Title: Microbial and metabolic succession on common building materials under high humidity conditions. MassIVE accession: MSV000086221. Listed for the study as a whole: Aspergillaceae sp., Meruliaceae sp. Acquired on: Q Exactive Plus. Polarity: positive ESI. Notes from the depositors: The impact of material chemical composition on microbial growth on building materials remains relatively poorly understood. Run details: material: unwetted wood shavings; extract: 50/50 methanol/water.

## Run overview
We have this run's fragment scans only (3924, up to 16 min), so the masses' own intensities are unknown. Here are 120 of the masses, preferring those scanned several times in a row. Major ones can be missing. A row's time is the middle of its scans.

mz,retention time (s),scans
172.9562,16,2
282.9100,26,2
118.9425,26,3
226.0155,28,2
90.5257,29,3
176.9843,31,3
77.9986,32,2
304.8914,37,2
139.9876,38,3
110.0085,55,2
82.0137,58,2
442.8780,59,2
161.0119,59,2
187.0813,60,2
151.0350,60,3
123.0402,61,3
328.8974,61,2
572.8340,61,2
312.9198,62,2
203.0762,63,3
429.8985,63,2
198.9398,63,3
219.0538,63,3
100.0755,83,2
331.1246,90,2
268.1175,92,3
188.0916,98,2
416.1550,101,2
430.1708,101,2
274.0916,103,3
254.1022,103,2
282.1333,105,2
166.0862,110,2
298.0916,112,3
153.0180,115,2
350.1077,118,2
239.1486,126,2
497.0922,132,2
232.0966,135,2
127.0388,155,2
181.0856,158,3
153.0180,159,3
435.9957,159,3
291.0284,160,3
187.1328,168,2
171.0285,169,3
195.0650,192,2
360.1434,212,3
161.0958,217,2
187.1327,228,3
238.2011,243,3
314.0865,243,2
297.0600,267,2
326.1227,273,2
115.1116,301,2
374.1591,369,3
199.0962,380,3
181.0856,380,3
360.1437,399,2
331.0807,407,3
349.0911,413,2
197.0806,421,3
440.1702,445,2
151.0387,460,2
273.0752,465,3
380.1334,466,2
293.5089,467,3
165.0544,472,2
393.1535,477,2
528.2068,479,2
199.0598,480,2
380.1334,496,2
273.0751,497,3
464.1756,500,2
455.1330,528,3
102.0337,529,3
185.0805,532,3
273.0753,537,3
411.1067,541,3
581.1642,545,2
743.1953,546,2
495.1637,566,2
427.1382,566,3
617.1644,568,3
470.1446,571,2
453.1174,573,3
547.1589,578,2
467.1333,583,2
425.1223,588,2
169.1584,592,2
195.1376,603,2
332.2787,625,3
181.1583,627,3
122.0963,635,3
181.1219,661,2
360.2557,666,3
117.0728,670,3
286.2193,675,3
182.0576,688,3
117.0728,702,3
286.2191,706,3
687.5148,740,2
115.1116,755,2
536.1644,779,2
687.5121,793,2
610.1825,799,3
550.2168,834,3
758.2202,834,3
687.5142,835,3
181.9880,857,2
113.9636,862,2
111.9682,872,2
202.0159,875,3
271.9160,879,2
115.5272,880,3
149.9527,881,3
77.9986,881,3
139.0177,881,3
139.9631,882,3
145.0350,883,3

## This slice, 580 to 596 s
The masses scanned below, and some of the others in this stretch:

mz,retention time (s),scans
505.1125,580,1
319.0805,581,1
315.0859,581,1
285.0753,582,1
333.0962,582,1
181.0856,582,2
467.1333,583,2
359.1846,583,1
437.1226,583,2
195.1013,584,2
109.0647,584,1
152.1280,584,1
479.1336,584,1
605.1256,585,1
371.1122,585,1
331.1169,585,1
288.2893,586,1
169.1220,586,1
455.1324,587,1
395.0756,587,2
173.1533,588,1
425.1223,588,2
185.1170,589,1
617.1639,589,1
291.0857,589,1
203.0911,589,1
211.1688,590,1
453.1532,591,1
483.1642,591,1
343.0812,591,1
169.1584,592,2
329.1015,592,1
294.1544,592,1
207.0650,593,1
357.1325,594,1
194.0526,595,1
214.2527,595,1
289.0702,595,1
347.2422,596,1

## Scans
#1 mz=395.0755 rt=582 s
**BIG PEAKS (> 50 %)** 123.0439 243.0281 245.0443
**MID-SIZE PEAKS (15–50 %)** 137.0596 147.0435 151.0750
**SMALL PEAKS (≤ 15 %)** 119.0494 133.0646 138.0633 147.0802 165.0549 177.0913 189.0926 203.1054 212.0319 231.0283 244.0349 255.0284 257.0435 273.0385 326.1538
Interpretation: Ion C21H15O8+, likely [M+H]+ of C21H14O8; structure open. (p = 0.80).
Annotated peaks: m/z 123.0439 C7H7O2+ | m/z 133.0646 C9H9O+ | m/z 147.0435 C9H7O2+ | m/z 165.0549 C9H9O3+ | m/z 231.0283 C12H7O5+ | m/z 243.0281 C13H7O5+ | m/z 245.0443 C13H9O5+ | m/z 273.0385 C14H9O6+
Ranked candidates for C21H14O8 [M+H]+: O=C1c2c(O)cc3oc4cc(O)c(O)cc4c3c2OC1Cc1ccc(O)c(O)c1: 0.06 | O=C1c2c(cc3oc4cc(O)c(O)cc4c3c2O)OC1Cc1ccc(O)c(O)c1: 0.04 | other: 0.90

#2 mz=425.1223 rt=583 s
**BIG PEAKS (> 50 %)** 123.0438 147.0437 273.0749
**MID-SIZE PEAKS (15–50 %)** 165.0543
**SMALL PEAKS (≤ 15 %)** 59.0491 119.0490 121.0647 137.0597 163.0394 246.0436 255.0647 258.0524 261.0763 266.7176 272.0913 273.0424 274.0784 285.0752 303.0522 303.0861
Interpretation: Ion C23H21O8+, likely [M+H]+ of C23H20O8; structure open. (p = 0.91). Likely class: Flavonoids.
Annotated peaks: m/z 119.0490 C8H7O+ | m/z 123.0438 C7H7O2+ | m/z 147.0437 C9H7O2+ | m/z 165.0543 C9H9O3+ | m/z 273.0749 C15H13O5+

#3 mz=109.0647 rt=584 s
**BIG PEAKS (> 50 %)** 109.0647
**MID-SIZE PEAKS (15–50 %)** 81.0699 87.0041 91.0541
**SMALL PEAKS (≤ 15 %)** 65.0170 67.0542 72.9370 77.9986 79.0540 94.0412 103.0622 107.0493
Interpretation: Ion formula C7H9O+; adduct and structure open. (p = 1.00).
Annotated peaks: m/z 67.0542 C5H7+ (loss of C2H2O) | m/z 79.0540 C6H7+ (loss of CH2O) | m/z 81.0699 C6H9+ (loss of CO) | m/z 91.0541 C7H7+ (loss of H2O) | m/z 94.0412 C6H6O+• | m/z 109.0647 C7H9O+ precursor

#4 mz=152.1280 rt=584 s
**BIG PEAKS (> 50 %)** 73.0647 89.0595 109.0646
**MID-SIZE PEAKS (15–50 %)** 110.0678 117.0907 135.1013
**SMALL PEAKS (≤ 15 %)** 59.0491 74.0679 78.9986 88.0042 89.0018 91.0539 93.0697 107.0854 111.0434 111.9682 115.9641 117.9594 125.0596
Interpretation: [M+NH4]+ of C6H14O3; best candidate, uncertain: 2-(2-Ethoxyethoxy)ethanol, CCOCCOCCO. (p = 0.51). Likely class: Organooxygen compounds.
Annotated peaks: m/z 73.0647 C4H9O+ | m/z 89.0595 C4H9O2+ | m/z 117.0907 C6H13O2+ (loss of H2O + NH3) | m/z 135.1013 C6H15O3+ (loss of NH3)
Ranked candidates for C6H14O3 [M+NH4]+: 2-(2-Ethoxyethoxy)ethanol, CCOCCOCCO: 0.51 | other: 0.49

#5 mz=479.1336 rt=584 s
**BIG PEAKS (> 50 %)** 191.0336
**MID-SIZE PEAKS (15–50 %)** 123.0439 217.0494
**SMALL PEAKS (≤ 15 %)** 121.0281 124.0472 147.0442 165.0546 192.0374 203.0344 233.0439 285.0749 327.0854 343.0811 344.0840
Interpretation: Low-mass fragments fit 123.0439 C7H7O2+.

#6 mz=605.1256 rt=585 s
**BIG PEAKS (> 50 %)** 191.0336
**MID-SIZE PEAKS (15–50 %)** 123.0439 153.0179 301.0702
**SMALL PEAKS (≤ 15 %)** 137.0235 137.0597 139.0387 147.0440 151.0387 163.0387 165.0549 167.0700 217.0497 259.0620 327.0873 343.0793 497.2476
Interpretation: Ion C31H25O13+, likely [M+H]+ of C31H24O13; structure open. (p = 0.96). Likely class: Flavonoids.
Annotated peaks: m/z 123.0439 C7H7O2+ | m/z 137.0235 C7H5O3+ | m/z 137.0597 C8H9O2+ | m/z 151.0387 C8H7O3+ | m/z 153.0179 C7H5O4+ | m/z 165.0549 C9H9O3+ | m/z 191.0336 C10H7O4+ | m/z 217.0497 C12H9O4+ | m/z 301.0702 C16H13O6+
Ranked candidates for C31H24O13 [M+H]+: O=C1CC(c2ccc(O)c(O)c2)c2c(cc(O)c3c2OC(c2ccc(O)c(O)c2)C(OC(=O)c2cc(O)c(O)c(O)c2)C3)O1 (in silico): 0.13 | O=C1CC(c2ccc(O)c(O)c2)c2c(O)cc3c(c2O1)CC(OC(=O)c1cc(O)c(O)c(O)c1)C(c1ccc(O)c(O)c1)O3 (in silico): 0.04 | other: 0.83

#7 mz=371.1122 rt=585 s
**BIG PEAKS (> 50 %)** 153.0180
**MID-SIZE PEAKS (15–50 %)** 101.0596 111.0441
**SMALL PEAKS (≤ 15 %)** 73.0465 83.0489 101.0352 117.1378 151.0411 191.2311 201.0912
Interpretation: Ion formula probably C20H19O7+. This scan alone may not settle the call. (p = 0.76).
Annotated peaks: m/z 83.0489 C5H7O+ | m/z 101.0596 C5H9O2+ | m/z 111.0441 C6H7O2+ | m/z 153.0180 C7H5O4+ | m/z 201.0912 C13H13O2+

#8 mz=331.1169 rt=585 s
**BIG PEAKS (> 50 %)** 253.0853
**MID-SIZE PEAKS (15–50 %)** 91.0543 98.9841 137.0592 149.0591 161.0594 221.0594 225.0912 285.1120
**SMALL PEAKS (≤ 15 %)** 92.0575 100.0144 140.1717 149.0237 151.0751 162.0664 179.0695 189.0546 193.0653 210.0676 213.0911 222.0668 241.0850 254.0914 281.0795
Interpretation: Ion C18H19O6+, likely [M+H]+ of C18H18O6; structure open. (p = 0.95).
Annotated peaks: m/z 91.0543 C7H7+ | m/z 137.0592 C8H9O2+ | m/z 149.0237 C8H5O3+ | m/z 149.0591 C9H9O2+ | m/z 151.0751 C9H11O2+ | m/z 161.0594 C10H9O2+ | m/z 179.0695 C10H11O3+ | m/z 189.0546 C11H9O3+ | m/z 193.0653 C14H9O+ | m/z 213.0911 C14H13O2+ | m/z 221.0594 C15H9O2+ | m/z 225.0912 C15H13O2+ | m/z 241.0850 C15H13O3+ (loss of C3H6O3) | m/z 253.0853 C16H13O3+ (loss of C2H6O3) | m/z 281.0795 C17H13O4+ | m/z 285.1120 C17H17O4+ (loss of CH2O2)
Ranked candidates for C18H18O6 [M+H]+: Ficusal, COc1cc(C2Oc3c(OC)cc(C=O)cc3C2CO)ccc1O: 0.34 | COc1cc(O)cc(C2Oc3c(OC)cc(C=O)cc3C2CO)c1: 0.05 | 3,4-bis(4-hydroxy-3-methoxyphenyl)oxolan-2-one, COc1cc(C2COC(=O)C2c2ccc(O)c(OC)c2)ccc1O: 0.05 | other: 0.56

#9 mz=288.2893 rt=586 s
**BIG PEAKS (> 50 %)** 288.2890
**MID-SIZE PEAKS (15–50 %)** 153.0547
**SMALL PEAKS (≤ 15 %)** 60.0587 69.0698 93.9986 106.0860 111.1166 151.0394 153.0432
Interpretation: Ion formula probably C17H38NO2+.

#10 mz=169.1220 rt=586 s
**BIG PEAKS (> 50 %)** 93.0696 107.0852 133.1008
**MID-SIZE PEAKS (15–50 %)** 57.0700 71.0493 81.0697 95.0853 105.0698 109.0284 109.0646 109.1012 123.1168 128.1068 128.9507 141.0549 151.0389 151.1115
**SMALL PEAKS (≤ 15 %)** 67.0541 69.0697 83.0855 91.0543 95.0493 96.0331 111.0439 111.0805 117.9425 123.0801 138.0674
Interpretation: Ion C10H17O2+, likely [M+H]+ of C10H16O2; structure open. (p = 0.93).
Annotated peaks: m/z 57.0700 C4H9+ | m/z 67.0541 C5H7+ | m/z 69.0697 C5H9+ | m/z 71.0493 C4H7O+ (loss of C6H10O) | m/z 81.0697 C6H9+ (loss of C4H8O2) | m/z 83.0855 C6H11+ (loss of C4H6O2) | m/z 91.0543 C7H7+ | m/z 93.0696 C7H9+ (loss of C3H8O2) | m/z 95.0493 C6H7O+ (loss of C4H10O) | m/z 95.0853 C7H11+ (loss of C3H6O2) | m/z 105.0698 C8H9+ | m/z 107.0852 C8H11+ (loss of C2H6O2) | m/z 109.0646 C7H9O+ (loss of C3H8O) | m/z 109.1012 C8H13+ (loss of C2H4O2) | m/z 111.0439 C6H7O2+ (loss of C4H10) | m/z 111.0805 C7H11O+ (loss of C3H6O) | m/z 123.0801 C8H11O+ (loss of C2H6O) | m/z 123.1168 C9H15+ (loss of CH2O2) | m/z 133.1008 C10H13+ (loss of 2 H2O) | m/z 151.1115 C10H15O+ (loss of H2O)

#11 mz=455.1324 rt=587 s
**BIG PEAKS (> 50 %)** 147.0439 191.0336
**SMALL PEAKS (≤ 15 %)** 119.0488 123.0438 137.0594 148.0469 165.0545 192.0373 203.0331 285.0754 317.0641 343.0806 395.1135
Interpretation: Ion formula probably C22H24NaO9+. Another ion of the same compound would help confirm this. (p = 0.60).
Annotated peaks: m/z 123.0438 C7H7O2+ | m/z 147.0439 C9H7O2+ | m/z 165.0545 C9H9O3+ | m/z 191.0336 C10H7O4+ | m/z 343.0806 C18H15O7+

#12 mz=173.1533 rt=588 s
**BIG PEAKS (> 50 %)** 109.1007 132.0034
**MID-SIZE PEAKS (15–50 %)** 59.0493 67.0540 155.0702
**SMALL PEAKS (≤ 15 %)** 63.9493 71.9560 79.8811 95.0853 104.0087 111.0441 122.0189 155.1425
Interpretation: Ion C10H21O2+, likely [M+H]+ of C10H20O2; structure open. (p = 0.97).
Annotated peaks: m/z 59.0493 C3H7O+ | m/z 67.0540 C5H7+ | m/z 95.0853 C7H11+ | m/z 109.1007 C8H13+ | m/z 155.1425 C10H19O+ (loss of H2O)

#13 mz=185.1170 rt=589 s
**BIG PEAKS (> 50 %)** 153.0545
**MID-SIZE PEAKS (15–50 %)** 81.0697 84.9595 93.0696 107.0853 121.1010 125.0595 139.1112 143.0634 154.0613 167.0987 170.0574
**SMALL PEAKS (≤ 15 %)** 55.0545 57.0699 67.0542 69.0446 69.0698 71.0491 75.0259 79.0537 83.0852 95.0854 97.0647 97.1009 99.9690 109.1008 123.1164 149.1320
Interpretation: Ion formula probably C10H17O3+. This scan alone may not settle the call. Much of the strong signal is not assigned to this ion.

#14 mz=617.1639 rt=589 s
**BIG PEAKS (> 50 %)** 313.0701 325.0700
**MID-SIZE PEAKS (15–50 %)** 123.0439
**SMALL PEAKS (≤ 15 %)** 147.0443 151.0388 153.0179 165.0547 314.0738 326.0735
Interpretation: Ion formula C33H29O12+; adduct and structure open. (p = 0.95).
Annotated peaks: m/z 123.0439 C7H7O2+ | m/z 313.0701 C17H13O6+ | m/z 325.0700 C18H13O6+

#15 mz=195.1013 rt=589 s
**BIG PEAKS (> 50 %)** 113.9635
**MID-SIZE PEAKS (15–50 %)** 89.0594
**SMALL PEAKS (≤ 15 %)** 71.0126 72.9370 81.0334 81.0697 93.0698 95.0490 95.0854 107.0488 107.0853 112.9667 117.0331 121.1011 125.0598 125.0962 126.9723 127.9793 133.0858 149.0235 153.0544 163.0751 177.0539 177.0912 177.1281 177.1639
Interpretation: Ion C11H15O3+, likely [M+H]+ of C11H14O3; structure open. Much of the strong signal is not assigned to this ion.

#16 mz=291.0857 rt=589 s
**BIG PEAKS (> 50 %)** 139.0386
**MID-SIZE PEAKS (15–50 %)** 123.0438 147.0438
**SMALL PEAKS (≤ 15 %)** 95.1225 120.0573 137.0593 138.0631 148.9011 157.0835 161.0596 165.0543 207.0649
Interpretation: Neutral formula C15H14O6 ([M+H]+); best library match epicatechin, SMILES Oc1cc(O)c2c(c1)OC(c1ccc(O)c(O)c1)C(O)C2. The spectrum does not separate it from 3`,4,4`,5,7-Pentahydroxyflavan (Oc1cc(O)c2c(c1)OC(c1ccc(O)c(O)c1)CC2O). Class: Phenylpropanoids and polyketides / Flavonoids.
Annotated peaks: m/z 123.0438 C7H7O2+ | m/z 139.0386 C7H7O3+ | m/z 147.0438 C9H7O2+ | m/z 161.0596 C10H9O2+ | m/z 165.0543 C9H9O3+

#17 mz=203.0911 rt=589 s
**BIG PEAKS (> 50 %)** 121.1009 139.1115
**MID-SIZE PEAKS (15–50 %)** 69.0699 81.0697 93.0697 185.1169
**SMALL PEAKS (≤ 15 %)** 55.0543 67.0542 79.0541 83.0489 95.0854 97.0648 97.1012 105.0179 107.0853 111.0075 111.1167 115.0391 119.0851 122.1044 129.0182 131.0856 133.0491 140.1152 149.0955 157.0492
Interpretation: Ion C9H15O5+, likely [M+H]+ of C9H14O5; structure open.

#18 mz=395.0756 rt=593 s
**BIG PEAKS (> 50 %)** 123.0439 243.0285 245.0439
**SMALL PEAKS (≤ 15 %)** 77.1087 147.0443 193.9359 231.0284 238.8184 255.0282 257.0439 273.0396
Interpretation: Ion formula C21H15O8+; adduct and structure open. (p = 0.98).
Annotated peaks: m/z 123.0439 C7H7O2+ | m/z 147.0443 C9H7O2+ | m/z 231.0284 C12H7O5+ | m/z 243.0285 C13H7O5+ | m/z 245.0439 C13H9O5+ | m/z 257.0439 C14H9O5+ | m/z 273.0396 C14H9O6+

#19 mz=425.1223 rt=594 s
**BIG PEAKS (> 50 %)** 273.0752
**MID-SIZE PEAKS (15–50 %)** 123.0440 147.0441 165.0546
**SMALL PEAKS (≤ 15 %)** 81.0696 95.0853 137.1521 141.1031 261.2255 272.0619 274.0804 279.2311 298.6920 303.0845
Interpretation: Ion formula C23H21O8+; adduct and structure open. (p = 1.00). Likely class: Flavonoids.
Annotated peaks: m/z 123.0440 C7H7O2+ | m/z 147.0441 C9H7O2+ | m/z 165.0546 C9H9O3+ | m/z 273.0752 C15H13O5+

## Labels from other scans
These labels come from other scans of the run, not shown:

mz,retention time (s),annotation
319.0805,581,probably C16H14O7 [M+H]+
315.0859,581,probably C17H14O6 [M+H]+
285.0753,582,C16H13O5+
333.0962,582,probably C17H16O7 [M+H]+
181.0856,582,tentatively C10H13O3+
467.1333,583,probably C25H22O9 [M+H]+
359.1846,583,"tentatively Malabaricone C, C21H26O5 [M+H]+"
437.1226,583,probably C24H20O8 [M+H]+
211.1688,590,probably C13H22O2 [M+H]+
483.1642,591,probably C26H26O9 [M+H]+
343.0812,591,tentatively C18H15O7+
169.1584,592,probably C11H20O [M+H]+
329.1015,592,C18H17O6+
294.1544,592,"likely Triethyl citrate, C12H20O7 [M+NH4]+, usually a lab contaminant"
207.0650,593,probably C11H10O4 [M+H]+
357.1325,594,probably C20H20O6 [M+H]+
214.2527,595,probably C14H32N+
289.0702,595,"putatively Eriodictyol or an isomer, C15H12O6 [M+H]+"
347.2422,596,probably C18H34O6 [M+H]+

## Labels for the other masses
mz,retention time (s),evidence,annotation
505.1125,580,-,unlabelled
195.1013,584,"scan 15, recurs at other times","probably C11H14O3 [M+H]+ (the spectrum may be mixed) (perhaps background, or a peak's tail)"
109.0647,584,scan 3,C7H9O+
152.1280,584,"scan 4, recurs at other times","tentatively 2-(2-Ethoxyethoxy)ethanol, C6H14O3 [M+NH4]+, usually a lab contaminant (perhaps background, or a peak's tail)"
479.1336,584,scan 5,unlabelled
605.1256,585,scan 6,probably C31H24O13 [M+H]+
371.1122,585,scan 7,tentatively C20H19O7+
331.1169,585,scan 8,probably C18H18O6 [M+H]+
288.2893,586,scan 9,tentatively C17H38NO2+
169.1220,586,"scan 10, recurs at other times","probably C10H16O2 [M+H]+ (perhaps background, or a peak's tail)"
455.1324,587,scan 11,tentatively C22H24NaO9+
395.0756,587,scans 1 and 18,probably C21H14O8 [M+H]+
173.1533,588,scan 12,probably C10H20O2 [M+H]+
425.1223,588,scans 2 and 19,probably C23H20O8 [M+H]+
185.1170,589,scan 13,tentatively C10H17O3+ (the spectrum may be mixed)
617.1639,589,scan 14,C33H29O12+
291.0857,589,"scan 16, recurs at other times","putatively epicatechin or an isomer, C15H14O6 [M+H]+ (perhaps background, or a peak's tail)"
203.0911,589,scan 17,probably C9H14O5 [M+H]+
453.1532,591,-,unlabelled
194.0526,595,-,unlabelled